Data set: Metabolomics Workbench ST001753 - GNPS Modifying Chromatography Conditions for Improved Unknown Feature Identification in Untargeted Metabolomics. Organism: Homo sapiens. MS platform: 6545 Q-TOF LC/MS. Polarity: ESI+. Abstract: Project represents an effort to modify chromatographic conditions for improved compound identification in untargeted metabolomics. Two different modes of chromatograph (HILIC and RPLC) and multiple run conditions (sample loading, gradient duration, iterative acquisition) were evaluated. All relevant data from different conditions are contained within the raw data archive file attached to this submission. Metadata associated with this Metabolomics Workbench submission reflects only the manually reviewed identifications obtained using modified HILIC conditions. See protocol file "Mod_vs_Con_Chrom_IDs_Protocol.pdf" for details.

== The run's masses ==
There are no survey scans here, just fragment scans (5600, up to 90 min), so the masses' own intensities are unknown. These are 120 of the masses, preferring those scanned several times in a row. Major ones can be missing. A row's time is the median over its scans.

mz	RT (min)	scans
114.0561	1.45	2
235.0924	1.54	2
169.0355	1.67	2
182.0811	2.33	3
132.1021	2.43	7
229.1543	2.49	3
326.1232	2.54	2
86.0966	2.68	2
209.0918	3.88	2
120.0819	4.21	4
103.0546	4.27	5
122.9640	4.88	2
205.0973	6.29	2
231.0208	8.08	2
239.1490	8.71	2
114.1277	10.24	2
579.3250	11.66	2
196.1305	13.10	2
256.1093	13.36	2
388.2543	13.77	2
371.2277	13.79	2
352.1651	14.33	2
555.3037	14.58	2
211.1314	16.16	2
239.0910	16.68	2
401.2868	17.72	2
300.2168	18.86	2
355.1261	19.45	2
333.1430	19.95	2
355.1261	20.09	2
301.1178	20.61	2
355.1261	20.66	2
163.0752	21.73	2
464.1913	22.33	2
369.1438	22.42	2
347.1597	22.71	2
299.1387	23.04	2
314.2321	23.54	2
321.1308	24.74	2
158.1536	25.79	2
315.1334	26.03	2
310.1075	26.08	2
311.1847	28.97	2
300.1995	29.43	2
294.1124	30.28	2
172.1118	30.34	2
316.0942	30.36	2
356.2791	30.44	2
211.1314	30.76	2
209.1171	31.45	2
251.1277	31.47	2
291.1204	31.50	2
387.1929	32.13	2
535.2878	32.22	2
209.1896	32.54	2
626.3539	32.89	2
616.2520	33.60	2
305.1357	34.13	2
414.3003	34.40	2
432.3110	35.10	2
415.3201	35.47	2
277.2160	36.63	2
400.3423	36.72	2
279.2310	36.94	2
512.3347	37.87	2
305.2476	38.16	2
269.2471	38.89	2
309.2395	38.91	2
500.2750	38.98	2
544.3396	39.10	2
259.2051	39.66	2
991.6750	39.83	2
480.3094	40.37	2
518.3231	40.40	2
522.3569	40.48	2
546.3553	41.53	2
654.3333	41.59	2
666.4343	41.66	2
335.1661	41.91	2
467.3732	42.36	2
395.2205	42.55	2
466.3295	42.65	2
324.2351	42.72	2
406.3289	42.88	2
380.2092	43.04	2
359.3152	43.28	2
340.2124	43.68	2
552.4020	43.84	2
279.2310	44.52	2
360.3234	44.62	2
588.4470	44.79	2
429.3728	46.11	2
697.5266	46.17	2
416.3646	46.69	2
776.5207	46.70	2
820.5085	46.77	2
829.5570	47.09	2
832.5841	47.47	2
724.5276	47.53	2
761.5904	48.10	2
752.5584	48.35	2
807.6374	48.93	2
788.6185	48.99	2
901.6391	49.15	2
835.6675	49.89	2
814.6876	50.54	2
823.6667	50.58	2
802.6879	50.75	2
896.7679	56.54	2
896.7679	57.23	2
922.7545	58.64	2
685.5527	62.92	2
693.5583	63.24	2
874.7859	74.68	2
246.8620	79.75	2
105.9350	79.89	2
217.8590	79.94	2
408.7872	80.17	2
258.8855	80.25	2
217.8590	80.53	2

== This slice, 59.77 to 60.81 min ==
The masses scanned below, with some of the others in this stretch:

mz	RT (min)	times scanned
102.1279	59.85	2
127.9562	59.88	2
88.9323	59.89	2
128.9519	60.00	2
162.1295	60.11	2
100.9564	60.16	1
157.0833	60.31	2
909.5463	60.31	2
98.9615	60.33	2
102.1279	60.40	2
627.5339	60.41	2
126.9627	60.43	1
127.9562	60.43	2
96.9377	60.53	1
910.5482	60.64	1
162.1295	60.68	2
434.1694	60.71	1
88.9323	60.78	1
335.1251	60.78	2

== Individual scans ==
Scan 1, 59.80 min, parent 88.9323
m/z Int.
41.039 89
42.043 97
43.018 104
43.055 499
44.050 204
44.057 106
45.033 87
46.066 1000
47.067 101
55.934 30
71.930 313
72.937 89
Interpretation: Reads as iron adduct ion (FeHO2+). (p = 0.97)

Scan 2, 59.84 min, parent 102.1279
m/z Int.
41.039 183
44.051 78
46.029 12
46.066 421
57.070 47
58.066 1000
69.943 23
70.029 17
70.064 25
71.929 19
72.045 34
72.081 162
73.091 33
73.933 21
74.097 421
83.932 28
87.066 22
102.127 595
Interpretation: [M+H]+ of C6H15N; a weak lead is Triethylamine, CCN(CC)CC or something close to it. (p = 0.50). Likely class: Organonitrogen compounds.
Fragment ions: m/z 41.039 C3H5+; m/z 46.066 C2H8N+ (loss of C4H8); m/z 57.070 C4H9+ (loss of C2H7N); m/z 58.066 C3H8N+ (loss of C3H8); m/z 72.081 C4H10N+ (loss of C2H6); m/z 74.097 C4H12N+ (loss of C2H4); m/z 102.127 C6H16N+ precursor
Possible structures for C6H15N [M+H]+ (probability): Triethylamine, CCN(CC)CC, p=47%; something else, p=53%

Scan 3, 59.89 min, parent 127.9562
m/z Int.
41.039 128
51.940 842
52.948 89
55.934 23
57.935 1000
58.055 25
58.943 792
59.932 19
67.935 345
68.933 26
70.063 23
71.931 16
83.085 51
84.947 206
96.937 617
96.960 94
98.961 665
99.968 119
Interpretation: Reads as inorganic or metal-containing ion. (p = 0.80)

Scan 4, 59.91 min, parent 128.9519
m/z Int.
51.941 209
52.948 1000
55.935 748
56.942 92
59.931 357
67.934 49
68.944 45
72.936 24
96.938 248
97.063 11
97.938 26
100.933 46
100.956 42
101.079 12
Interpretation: Reads as inorganic or metal-containing ion. (p = 0.80)

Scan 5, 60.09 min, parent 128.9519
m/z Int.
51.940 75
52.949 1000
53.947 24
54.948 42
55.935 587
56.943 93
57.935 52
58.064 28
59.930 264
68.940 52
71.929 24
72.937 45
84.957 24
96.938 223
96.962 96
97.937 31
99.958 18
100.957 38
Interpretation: Reads as inorganic or metal-containing ion. (p = 0.80)

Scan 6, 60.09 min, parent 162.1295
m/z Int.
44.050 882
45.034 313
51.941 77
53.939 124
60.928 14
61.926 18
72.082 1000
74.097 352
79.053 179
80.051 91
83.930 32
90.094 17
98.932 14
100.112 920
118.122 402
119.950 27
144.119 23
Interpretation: Small ions: 100.112 C6H14N+, 44.050 C2H6N+.

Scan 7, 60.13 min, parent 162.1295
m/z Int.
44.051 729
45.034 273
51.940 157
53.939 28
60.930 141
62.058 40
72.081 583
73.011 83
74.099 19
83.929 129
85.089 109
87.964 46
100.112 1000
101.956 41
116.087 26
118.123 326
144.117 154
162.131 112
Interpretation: Small ions: 100.112 C6H14N+.

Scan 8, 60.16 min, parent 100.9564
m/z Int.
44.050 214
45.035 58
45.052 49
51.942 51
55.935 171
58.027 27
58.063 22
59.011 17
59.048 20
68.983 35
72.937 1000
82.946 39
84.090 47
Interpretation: Reads as inorganic or metal-containing ion. (p = 0.80)

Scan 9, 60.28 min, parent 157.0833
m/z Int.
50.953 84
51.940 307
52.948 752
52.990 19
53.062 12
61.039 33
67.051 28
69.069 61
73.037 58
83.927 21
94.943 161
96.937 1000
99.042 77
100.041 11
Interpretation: Reads as inorganic or metal-containing ion. (p = 0.80)

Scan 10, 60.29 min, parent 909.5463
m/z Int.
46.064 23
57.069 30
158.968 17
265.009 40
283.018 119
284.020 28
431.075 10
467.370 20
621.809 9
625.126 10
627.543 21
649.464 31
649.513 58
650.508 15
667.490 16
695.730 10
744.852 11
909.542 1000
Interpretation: Likely the lipid PI 38:4 (C47H83O13P, [M+Na]+). (p = 0.84).
Fragment ions: m/z 57.069 C4H9+; m/z 283.018 C6H13NaO9P+; m/z 909.542 C47H83NaO13P+ precursor

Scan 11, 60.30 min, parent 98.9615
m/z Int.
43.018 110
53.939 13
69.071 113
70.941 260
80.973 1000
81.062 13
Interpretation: Reads as inorganic or metal-containing ion. (p = 0.80)

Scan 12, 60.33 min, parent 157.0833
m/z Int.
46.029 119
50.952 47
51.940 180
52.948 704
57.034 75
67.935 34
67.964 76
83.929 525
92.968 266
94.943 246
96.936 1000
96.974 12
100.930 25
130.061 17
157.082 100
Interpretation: Reads as inorganic or metal-containing ion. (p = 0.80)

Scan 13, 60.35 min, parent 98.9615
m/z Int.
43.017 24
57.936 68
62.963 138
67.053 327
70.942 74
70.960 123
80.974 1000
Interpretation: Reads as inorganic or metal-containing ion. (p = 0.80)

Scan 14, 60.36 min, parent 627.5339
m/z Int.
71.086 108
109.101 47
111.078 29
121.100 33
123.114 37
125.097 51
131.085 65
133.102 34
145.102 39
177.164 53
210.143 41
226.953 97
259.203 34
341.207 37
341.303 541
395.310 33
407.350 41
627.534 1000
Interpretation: Best ion formula, uncertain: C41H71O4+. (p = 0.63).
Fragment ions: m/z 71.086 C5H11+; m/z 109.101 C8H13+; m/z 121.100 C9H13+; m/z 131.085 C10H11+; m/z 133.102 C10H13+; m/z 145.102 C11H13+; m/z 177.164 C13H21+; m/z 341.303 C21H41O3+; m/z 407.350 C26H47O3+; m/z 627.534 C41H71O4+ precursor

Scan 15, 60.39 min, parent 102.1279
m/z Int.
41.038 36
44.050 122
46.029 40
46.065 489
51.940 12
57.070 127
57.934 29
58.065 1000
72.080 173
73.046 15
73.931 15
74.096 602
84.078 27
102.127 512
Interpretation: [M+H]+ of C6H15N; a weak lead is Triethylamine, CCN(CC)CC or something close to it. (p = 0.50). Likely class: Organonitrogen compounds.
Fragment ions: m/z 44.050 C2H6N+ (loss of C4H10); m/z 46.065 C2H8N+ (loss of C4H8); m/z 57.070 C4H9+ (loss of C2H7N); m/z 58.065 C3H8N+ (loss of C3H8); m/z 72.080 C4H10N+ (loss of C2H6); m/z 74.096 C4H12N+ (loss of C2H4); m/z 102.127 C6H16N+ precursor
Possible structures for C6H15N [M+H]+ (probability): Triethylamine, CCN(CC)CC, p=48%; something else, p=52%

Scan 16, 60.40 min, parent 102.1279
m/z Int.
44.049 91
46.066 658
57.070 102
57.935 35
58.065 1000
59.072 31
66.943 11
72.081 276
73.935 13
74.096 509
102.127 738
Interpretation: [M+H]+ of C6H15N; a weak lead is Triethylamine, CCN(CC)CC or something close to it. (p = 0.50). Likely class: Organonitrogen compounds.
Fragment ions: m/z 44.049 C2H6N+ (loss of C4H10); m/z 46.066 C2H8N+ (loss of C4H8); m/z 57.070 C4H9+ (loss of C2H7N); m/z 58.065 C3H8N+ (loss of C3H8); m/z 72.081 C4H10N+ (loss of C2H6); m/z 74.096 C4H12N+ (loss of C2H4); m/z 102.127 C6H16N+ precursor
Possible structures for C6H15N [M+H]+ (probability): Triethylamine, CCN(CC)CC, p=48%; something else, p=52%

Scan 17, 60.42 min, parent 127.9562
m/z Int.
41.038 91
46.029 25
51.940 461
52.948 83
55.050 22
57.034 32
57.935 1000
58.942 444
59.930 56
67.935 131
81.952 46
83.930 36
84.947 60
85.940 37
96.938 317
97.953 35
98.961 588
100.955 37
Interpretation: Reads as inorganic or metal-containing ion. (p = 0.80)

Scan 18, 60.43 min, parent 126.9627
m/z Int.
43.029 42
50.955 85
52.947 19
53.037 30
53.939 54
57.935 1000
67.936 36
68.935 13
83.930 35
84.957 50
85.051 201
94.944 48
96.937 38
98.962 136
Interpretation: Reads as inorganic or metal-containing ion. (p = 0.80)

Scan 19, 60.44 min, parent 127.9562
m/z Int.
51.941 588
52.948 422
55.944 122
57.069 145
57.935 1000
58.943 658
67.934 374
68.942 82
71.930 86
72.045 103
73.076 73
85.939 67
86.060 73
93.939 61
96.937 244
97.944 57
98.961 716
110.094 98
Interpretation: Reads as inorganic or metal-containing ion. (p = 0.80)

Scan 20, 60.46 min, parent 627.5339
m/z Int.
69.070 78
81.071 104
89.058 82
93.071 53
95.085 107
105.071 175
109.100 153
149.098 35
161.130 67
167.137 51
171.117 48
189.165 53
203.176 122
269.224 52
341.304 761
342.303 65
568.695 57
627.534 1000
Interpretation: Best ion formula, uncertain: C41H71O4+.
Fragment ions: m/z 69.070 C5H9+; m/z 81.071 C6H9+; m/z 95.085 C7H11+; m/z 105.071 C8H9+; m/z 109.100 C8H13+; m/z 171.117 C13H15+; m/z 341.304 C21H41O3+; m/z 627.534 C41H71O4+ precursor

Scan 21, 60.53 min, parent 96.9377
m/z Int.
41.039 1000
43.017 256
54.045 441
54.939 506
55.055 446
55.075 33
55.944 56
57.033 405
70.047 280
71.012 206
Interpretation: Unassigned.

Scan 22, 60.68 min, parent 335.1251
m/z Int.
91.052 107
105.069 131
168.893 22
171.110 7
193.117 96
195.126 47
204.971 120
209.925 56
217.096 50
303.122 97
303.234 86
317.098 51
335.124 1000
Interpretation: Best ion formula, uncertain: C19H20NaO4+.

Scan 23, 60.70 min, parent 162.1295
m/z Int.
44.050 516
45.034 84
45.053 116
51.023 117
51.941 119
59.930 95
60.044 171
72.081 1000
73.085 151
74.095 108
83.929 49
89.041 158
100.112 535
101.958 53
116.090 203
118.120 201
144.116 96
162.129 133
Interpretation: Small ions: 100.112 C6H14N+, 72.081 C4H10N+, 51.023 C4H3+, 44.050 C2H6N+.

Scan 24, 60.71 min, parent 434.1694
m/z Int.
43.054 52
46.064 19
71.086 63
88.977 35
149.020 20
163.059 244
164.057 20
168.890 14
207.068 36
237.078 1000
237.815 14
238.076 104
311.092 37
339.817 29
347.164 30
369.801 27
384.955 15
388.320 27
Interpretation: Small ions: 71.086 C5H11+, 43.054 C3H7+.

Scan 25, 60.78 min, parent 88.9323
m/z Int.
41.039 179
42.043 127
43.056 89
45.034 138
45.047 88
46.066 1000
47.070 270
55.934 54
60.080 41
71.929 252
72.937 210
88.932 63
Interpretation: Reads as iron adduct ion (FeHO2+). (p = 0.97)

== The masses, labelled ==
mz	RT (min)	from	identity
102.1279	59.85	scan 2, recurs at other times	tentatively Triethylamine or an isomer, C6H15N [M+H]+, usually a lab contaminant (perhaps background, or a peak's tail)
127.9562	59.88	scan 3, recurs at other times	probably an inorganic or metal-containing ion (perhaps background, or a peak's tail)
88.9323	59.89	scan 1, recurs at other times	probably an iron adduct ion (perhaps background, or a peak's tail)
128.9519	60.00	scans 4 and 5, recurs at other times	probably an inorganic or metal-containing ion (perhaps background, or a peak's tail)
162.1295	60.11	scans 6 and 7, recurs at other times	unassigned (perhaps background, or a peak's tail)
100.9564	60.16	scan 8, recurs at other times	probably an inorganic or metal-containing ion (perhaps background, or a peak's tail)
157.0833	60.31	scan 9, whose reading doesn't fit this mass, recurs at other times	unassigned (perhaps background, or a peak's tail)
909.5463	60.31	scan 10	likely PI 38:4, C47H83O13P [M+Na]+
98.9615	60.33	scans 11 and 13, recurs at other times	probably an inorganic or metal-containing ion (perhaps background, or a peak's tail)
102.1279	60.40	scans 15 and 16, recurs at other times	tentatively Triethylamine or an isomer, C6H15N [M+H]+, usually a lab contaminant (perhaps background, or a peak's tail)
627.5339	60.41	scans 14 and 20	tentatively C41H71O4+
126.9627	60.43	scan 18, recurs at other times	probably an inorganic or metal-containing ion (perhaps background, or a peak's tail)
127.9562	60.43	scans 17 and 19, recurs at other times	probably an inorganic or metal-containing ion (perhaps background, or a peak's tail)
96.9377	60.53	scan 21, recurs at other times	unassigned (perhaps background, or a peak's tail)
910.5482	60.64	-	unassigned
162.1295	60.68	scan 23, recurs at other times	unassigned (perhaps background, or a peak's tail)
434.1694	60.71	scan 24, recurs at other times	unassigned (perhaps background, or a peak's tail)
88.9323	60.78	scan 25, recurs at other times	probably an iron adduct ion (perhaps background, or a peak's tail)
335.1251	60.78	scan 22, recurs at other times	tentatively C19H20NaO4+ (perhaps background, or a peak's tail)